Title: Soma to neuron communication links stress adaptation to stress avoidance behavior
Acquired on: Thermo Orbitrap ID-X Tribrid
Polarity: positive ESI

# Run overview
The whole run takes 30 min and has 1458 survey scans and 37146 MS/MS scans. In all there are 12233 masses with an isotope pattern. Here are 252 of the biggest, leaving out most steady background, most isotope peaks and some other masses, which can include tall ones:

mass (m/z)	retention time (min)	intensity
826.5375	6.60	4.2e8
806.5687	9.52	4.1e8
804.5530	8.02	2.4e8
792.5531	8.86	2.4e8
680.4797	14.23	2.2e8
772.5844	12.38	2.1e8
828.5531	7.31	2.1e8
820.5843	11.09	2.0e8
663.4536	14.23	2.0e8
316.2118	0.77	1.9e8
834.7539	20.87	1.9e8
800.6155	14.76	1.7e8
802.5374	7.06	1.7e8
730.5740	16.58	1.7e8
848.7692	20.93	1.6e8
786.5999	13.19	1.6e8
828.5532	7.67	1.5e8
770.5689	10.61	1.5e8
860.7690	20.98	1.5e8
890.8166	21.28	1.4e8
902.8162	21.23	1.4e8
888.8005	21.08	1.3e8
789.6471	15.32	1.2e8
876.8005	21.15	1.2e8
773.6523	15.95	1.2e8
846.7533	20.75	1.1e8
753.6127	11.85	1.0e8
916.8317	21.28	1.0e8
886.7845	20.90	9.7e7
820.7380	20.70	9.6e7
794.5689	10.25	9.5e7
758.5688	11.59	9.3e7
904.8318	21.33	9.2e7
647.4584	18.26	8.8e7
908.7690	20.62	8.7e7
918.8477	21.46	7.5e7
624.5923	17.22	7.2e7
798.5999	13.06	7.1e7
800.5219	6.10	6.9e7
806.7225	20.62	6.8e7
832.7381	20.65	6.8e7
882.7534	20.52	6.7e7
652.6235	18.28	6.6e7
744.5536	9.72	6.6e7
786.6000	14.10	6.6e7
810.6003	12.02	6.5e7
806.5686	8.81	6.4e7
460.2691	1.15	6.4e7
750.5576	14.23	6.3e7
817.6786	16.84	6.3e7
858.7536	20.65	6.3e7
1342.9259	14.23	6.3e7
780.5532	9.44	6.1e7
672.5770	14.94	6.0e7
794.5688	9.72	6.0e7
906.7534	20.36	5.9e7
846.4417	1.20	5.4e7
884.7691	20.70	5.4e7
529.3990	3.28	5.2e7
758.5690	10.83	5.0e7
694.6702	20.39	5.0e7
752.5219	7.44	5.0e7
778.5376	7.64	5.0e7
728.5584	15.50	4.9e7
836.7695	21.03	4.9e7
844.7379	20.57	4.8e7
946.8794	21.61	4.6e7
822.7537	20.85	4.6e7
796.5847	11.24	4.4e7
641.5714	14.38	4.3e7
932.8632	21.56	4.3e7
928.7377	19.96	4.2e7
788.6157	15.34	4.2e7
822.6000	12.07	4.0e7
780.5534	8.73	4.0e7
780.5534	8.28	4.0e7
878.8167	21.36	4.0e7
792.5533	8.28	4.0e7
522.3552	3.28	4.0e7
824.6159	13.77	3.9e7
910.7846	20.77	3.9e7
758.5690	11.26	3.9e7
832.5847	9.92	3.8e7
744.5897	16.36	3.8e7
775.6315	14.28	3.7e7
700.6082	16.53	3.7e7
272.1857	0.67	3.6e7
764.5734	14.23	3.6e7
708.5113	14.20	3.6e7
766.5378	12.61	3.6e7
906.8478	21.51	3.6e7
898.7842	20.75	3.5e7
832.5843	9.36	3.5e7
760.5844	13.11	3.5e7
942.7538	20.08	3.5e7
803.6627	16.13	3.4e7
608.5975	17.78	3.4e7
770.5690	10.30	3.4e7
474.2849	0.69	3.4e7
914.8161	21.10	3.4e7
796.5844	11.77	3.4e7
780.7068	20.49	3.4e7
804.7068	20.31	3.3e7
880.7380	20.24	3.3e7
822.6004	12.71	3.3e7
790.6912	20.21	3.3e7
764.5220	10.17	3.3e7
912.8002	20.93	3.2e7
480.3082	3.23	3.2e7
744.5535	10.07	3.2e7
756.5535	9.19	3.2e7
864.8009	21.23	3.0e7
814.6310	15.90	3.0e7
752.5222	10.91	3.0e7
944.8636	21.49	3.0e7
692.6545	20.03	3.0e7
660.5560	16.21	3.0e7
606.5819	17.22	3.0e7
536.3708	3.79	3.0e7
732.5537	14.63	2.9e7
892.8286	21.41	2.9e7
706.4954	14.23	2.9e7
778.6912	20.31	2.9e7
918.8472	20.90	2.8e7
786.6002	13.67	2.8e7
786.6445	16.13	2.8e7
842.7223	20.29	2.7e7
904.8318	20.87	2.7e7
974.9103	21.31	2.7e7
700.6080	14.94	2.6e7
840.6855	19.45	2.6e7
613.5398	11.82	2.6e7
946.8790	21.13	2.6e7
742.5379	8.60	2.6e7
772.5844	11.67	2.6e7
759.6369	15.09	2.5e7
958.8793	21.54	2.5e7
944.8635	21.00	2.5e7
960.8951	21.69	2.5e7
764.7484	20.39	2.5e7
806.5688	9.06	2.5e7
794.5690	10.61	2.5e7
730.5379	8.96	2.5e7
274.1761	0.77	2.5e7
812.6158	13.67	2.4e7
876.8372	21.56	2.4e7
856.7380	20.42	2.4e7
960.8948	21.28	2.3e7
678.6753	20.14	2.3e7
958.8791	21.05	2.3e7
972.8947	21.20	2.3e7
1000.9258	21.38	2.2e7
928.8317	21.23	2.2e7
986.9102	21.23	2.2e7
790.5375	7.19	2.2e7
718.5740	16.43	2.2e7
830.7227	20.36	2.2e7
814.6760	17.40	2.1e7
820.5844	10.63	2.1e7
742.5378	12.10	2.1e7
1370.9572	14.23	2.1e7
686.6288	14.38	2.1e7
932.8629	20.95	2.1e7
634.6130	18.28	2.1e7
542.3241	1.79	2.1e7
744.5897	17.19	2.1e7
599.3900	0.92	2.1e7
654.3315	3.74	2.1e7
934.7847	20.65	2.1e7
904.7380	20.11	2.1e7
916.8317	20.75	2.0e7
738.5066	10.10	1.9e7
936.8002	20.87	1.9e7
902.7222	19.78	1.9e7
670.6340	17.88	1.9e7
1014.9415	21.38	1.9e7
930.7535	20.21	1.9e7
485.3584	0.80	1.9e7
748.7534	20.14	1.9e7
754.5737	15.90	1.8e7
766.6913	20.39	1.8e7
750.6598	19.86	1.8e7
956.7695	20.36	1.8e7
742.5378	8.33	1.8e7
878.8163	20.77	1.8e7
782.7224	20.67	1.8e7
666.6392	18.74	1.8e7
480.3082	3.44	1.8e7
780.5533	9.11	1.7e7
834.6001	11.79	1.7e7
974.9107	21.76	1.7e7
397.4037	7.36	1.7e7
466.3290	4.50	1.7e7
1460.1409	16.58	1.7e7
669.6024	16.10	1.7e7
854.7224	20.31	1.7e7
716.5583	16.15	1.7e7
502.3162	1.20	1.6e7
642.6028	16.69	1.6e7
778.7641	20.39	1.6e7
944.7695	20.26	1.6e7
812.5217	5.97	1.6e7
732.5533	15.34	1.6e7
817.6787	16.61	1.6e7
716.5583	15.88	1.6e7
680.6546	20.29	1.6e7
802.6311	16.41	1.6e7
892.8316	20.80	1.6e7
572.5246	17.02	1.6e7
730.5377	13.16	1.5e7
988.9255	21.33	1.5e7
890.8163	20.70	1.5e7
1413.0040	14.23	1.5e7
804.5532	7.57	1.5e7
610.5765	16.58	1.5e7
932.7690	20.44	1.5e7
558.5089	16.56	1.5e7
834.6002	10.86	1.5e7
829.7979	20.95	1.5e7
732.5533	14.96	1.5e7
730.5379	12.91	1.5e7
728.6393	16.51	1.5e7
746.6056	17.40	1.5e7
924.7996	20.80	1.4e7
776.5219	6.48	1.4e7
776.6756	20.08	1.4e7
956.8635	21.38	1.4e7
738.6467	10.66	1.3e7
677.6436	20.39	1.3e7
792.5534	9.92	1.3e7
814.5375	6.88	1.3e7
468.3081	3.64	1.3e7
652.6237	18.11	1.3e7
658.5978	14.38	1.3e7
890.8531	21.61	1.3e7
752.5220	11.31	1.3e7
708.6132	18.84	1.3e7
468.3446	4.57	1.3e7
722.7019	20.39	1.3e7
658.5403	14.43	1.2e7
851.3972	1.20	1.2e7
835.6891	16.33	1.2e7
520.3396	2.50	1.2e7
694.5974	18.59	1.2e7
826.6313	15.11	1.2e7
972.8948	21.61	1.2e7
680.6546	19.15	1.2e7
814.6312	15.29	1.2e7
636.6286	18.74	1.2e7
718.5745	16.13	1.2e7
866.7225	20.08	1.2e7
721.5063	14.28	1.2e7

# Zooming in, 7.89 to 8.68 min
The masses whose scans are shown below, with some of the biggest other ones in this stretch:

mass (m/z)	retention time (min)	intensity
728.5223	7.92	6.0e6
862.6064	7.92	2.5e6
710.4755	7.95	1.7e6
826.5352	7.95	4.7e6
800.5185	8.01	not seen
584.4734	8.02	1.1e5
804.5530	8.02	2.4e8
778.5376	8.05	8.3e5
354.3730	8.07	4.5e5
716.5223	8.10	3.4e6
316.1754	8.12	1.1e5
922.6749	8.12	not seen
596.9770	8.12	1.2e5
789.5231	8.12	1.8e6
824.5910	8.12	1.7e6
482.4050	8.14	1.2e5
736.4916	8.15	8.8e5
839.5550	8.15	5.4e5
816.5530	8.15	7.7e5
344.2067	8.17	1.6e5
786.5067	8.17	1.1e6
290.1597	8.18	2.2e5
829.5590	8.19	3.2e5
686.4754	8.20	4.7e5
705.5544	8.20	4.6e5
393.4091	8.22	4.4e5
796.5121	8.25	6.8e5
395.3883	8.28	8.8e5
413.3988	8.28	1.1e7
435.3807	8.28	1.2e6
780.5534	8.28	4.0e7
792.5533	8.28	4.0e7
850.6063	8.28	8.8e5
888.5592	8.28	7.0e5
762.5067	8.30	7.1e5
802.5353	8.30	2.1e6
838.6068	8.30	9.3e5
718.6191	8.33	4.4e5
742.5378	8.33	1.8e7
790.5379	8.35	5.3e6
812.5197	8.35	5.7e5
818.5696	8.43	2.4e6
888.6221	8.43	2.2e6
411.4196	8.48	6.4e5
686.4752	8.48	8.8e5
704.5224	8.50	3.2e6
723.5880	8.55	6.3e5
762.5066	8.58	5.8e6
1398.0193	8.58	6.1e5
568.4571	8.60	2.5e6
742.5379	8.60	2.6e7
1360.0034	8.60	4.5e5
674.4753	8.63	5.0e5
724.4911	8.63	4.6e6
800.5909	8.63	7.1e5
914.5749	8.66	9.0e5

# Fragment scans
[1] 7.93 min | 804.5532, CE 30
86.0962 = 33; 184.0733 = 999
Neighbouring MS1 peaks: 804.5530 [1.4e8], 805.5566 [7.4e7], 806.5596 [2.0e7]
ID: [M+H]+ of PC 38:7, C46H78NO8P. Confidence 1.00.
Assigned peaks:
184.0733 = C5H15NO4P+

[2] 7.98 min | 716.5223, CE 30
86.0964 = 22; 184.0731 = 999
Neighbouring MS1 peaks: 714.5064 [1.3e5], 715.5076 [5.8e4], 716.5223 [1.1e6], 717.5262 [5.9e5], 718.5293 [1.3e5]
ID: Likely formula C39H74NO8P ([M+H]+, ion C39H75NO8P+). Confidence 0.97. Likely class: Glycerophospholipids.
Assigned peaks:
184.0731 = C5H15NO4P+

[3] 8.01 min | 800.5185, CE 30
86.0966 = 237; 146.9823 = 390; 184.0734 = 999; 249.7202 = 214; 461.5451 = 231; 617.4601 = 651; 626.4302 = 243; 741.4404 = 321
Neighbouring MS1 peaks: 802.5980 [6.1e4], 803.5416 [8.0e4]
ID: Composition C44H76NNaO8P+; not identified further. Confidence 0.98. Likely class: Glycerophospholipids.
Assigned peaks:
86.0966 = C5H12N+
146.9823 = C2H5NaO4P+

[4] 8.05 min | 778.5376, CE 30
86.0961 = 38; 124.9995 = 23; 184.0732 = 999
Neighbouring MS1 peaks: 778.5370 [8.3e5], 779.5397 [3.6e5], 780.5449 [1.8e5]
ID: Likely formula C44H76NO8P ([M+H]+, ion C44H77NO8P+). Confidence 0.97. Likely class: Glycerophospholipids.
Assigned peaks:
184.0732 = C5H15NO4P+

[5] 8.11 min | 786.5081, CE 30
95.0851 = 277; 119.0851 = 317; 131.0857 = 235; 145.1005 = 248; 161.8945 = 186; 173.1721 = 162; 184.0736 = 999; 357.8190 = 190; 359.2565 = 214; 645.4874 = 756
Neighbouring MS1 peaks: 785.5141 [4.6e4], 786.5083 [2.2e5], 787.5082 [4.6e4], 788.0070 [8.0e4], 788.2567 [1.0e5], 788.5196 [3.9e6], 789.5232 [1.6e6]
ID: Composition C45H73NO8P+; not identified further. Confidence 0.97. Likely class: Glycerophospholipids. This scan alone may not settle the call.
Assigned peaks:
95.0851 = C7H11+
119.0851 = C9H11+
131.0857 = C10H11+
145.1005 = C11H13+
184.0736 = C5H15NO4P+
359.2565 = C23H35O3+
645.4874 = C43H65O4+

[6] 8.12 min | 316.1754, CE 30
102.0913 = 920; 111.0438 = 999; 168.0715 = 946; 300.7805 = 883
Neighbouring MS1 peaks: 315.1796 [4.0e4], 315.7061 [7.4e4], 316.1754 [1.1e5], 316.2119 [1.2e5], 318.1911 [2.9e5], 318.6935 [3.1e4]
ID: Ion formula probably C15H26NO6+. Confidence 0.54. The spectrum may be mixed.
Assigned peaks:
102.0913 = C5H12NO+
111.0438 = C6H7O2+

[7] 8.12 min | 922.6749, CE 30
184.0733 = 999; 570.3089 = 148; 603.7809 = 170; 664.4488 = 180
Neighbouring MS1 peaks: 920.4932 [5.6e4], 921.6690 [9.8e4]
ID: Tentatively the lipid PC 44:7;O (C52H90NO9P, [M+NH4]+). The selected precursor is its M+1 isotope peak. Confidence 0.67.

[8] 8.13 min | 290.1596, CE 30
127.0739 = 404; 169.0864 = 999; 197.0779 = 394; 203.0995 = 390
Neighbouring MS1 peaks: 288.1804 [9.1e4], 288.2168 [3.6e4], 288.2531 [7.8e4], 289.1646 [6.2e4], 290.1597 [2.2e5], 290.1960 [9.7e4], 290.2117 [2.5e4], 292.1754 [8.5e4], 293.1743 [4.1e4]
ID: Ion formula probably C13H24NO6+.

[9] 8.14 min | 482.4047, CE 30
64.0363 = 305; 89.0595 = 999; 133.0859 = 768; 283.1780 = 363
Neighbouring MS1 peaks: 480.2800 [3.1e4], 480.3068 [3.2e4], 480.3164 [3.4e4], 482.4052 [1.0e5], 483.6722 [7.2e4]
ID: Likely formula C25H52O7 ([M+NH4]+, ion C25H56NO7+). Confidence 0.84. Likely class: Organooxygen compounds. This scan alone may not settle the call.
Ranked candidates for C25H52O7 [M+NH4]+:
CCCCCCCCCCCCCOCCOCCOCCOCCOCCOCCO 0.22
CCCCCCCCCCCC(C)OCCOCCOCCOCCOCCOCCO (in silico) 0.06
not listed 0.72

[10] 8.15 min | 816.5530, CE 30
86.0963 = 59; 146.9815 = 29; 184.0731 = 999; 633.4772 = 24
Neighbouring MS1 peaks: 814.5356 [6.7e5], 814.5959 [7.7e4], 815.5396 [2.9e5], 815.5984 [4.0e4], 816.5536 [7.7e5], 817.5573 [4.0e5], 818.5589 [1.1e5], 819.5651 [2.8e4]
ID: Ion formula probably C47H79NO8P+.
Assigned peaks:
86.0963 = C5H12N+
184.0731 = C5H15NO4P+

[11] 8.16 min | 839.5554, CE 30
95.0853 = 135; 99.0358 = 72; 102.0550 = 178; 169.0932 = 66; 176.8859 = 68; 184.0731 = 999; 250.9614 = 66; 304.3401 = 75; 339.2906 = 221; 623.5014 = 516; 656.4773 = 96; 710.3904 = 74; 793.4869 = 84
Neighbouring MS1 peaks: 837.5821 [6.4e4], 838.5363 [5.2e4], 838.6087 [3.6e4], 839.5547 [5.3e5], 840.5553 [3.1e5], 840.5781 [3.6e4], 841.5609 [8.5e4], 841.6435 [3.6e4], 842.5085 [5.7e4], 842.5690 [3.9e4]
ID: Ion formula probably C45H80N2O10P+. This ion alone may not settle the call. Confidence 0.60.
Assigned peaks:
95.0853 = C7H11+
102.0550 = C4H8NO2+
184.0731 = C5H15NO4P+
339.2906 = C24H37N+•
656.4773 = C40H67NO4P+

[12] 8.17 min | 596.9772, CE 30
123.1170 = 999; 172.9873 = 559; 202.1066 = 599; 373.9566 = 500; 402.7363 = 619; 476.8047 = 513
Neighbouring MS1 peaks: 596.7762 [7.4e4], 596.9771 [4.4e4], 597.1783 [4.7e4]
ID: Likely inorganic or metal-containing ion. Confidence 0.65. The spectrum may be mixed.

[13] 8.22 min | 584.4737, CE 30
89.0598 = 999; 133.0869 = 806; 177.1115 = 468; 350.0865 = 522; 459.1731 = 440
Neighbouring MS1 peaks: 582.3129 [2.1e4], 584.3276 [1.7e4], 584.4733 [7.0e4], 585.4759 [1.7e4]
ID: Ion formula probably C30H66NO9+.

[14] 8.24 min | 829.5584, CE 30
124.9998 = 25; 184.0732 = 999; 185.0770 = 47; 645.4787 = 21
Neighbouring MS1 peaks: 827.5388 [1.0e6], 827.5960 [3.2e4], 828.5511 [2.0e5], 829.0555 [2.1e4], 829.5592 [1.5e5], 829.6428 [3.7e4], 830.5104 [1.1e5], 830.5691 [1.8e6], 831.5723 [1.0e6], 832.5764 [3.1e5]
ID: Likely the lipid PC 40:9 (C48H78NO8P, [M+H]+). The selected precursor is its M+1 isotope peak. Confidence 0.74.

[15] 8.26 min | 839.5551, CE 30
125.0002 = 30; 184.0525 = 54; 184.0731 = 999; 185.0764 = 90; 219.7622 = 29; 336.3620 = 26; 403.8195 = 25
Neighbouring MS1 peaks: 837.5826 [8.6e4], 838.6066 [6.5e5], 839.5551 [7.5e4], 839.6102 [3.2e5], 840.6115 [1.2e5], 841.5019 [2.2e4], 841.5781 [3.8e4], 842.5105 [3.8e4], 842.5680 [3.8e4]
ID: Ion formula probably C45H80N2O10P+. This ion alone may not settle the call. Confidence 0.66. The spectrum may be mixed.
Assigned peaks:
184.0731 = C5H15NO4P+

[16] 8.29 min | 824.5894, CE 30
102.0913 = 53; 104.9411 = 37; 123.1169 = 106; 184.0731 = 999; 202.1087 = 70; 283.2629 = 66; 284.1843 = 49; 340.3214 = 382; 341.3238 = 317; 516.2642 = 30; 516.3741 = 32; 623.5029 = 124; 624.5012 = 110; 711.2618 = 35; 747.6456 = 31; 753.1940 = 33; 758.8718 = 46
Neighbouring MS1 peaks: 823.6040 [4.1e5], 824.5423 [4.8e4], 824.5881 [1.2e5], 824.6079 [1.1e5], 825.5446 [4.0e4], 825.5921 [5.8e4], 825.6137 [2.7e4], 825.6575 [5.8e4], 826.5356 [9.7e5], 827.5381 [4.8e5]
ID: Low-mass fragments fit 123.1169 C9H15+, 102.0913 C5H12NO+. The spectrum may be mixed.

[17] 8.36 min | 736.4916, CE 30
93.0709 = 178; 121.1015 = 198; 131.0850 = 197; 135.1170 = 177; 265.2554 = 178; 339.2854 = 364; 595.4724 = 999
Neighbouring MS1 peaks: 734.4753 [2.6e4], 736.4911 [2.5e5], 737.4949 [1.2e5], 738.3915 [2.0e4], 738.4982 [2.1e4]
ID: phosphatidylethanolamine; PE 36:6; C41H70NO8P; [M+H]+. Only the total of carbons and double bonds is known.
Assigned peaks:
121.1015 = C9H13+
131.0850 = C10H11+
135.1170 = C10H15+
595.4724 = C39H63O4+

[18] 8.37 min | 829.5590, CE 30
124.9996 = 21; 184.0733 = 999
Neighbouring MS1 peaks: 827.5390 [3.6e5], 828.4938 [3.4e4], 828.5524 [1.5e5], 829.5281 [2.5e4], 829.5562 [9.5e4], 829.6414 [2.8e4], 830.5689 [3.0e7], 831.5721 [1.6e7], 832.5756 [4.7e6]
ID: Tentatively the lipid PC 40:9 (C48H78NO8P, [M+H]+). The selected precursor is its M+1 isotope peak. Confidence 0.67.

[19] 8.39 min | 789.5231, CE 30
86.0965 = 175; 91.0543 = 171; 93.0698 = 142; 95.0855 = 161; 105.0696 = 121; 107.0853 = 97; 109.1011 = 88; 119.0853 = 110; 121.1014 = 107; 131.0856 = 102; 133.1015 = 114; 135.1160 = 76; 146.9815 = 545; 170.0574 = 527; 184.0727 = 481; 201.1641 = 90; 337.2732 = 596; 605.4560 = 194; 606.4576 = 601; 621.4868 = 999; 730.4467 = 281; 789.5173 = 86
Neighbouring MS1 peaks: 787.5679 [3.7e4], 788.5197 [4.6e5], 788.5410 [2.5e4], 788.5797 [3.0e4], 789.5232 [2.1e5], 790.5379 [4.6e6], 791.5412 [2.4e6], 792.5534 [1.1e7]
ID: Low-mass fragments fit 131.0856 C10H11+, 121.1014 C9H13+, 119.0853 C9H11+, 109.1011 C8H13+, 107.0853 C8H11+, 105.0696 C8H9+, 95.0855 C7H11+, 93.0698 C7H9+, 91.0543 C7H7+, 86.0965 C5H12N+. Possible markers: 91.0543 (benzyl or tropylium).

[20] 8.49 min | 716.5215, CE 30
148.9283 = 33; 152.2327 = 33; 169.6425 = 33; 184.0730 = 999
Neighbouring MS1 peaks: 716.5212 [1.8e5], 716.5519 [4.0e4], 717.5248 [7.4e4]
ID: Likely formula C39H74NO8P ([M+H]+, ion C39H75NO8P+). Confidence 0.75. Likely class: Glycerophospholipids. This scan alone may not settle the call.
Assigned peaks:
184.0730 = C5H15NO4P+

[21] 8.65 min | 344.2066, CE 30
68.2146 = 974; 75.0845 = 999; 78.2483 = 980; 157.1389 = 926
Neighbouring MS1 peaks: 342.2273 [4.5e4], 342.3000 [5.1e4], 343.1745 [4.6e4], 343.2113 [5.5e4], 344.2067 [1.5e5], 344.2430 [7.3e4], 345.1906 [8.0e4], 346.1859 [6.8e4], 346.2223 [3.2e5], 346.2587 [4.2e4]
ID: Ion formula probably C17H30NO6+. This ion alone may not settle the call. Much of the strong signal is not assigned to this ion.

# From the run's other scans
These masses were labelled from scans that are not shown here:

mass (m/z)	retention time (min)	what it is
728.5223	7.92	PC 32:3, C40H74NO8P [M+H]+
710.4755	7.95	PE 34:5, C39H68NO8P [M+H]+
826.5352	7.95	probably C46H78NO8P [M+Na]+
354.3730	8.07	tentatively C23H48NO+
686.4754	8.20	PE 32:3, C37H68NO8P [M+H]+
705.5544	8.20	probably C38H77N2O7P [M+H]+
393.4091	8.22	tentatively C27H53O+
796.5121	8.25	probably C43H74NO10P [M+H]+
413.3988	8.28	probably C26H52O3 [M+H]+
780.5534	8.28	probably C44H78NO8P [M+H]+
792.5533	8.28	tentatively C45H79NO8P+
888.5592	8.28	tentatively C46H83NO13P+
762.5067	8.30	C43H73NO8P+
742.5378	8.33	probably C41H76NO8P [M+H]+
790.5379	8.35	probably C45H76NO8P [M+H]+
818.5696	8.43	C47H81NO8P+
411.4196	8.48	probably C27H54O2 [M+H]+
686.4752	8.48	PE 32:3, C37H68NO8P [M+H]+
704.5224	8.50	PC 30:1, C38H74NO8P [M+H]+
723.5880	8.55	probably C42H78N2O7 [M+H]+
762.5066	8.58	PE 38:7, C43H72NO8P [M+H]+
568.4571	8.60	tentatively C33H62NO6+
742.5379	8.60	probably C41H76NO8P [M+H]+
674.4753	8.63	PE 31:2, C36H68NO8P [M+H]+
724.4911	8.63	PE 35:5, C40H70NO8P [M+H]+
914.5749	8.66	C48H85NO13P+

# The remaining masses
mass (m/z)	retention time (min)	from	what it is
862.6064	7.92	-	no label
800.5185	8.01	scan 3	C44H76NNaO8P+ (not in the survey scan, so doubtful)
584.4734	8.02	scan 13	tentatively C30H66NO9+
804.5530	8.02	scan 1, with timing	probably [M+H]+ of the molecule that gives 826.5352 (C46H78NO8P)
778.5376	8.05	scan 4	probably C44H76NO8P [M+H]+
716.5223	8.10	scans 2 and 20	probably C39H74NO8P [M+H]+
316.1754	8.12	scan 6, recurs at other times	tentatively C15H26NO6+ (the spectrum may be mixed) (perhaps background, or a peak's tail)
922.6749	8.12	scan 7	perhaps an isotope peak of C52H94N2O9P+ (not in the survey scan, so doubtful)
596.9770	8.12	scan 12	probably an inorganic or metal-containing ion
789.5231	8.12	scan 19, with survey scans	probably an isotope peak of 788.5198
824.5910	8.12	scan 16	no label
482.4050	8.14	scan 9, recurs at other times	probably C25H52O7 [M+NH4]+ (perhaps background, or a peak's tail)
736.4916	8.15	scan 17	PE 36:6, C41H70NO8P [M+H]+
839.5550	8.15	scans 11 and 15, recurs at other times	tentatively C45H80N2O10P+ (perhaps background, or a peak's tail)
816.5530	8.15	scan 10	tentatively C47H79NO8P+
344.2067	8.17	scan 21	tentatively C17H30NO6+ (the spectrum may be mixed)
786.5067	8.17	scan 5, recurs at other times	probably C45H73NO8P+ (perhaps background, or a peak's tail)
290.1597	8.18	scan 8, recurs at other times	tentatively C13H24NO6+ (perhaps background, or a peak's tail)
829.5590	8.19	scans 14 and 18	perhaps an isotope peak of C48H79NO8P+
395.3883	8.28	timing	probably [M+H-H2O]+ of the molecule that gives 413.3988 (C26H52O3)
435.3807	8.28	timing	probably [M+Na]+ of the molecule that gives 413.3988 (C26H52O3)
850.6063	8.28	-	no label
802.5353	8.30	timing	probably [M+Na]+ of the molecule that gives 780.5534 (C44H78NO8P)
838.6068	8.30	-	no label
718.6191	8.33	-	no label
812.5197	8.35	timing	probably [M+Na]+ of the molecule that gives 790.5379 (C45H76NO8P)
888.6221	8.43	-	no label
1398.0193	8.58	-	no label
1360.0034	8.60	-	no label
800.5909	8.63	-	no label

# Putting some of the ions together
- At 7.95 min, 2 masses probably come from one molecule, C46H78NO8P: 826.5352 [M+Na]+ and 804.5530 [M+H]+.
- At 8.28 min, 2 masses probably come from one molecule, C44H78NO8P: 780.5534 [M+H]+ and 802.5353 [M+Na]+.
- At 8.28 min, 3 masses probably come from one molecule, C26H52O3: 413.3988 [M+H]+, 435.3807 [M+Na]+ and 395.3883 [M+H-H2O]+.
- At 8.35 min, 2 masses probably come from one molecule, C45H76NO8P: 790.5379 [M+H]+ and 812.5197 [M+Na]+.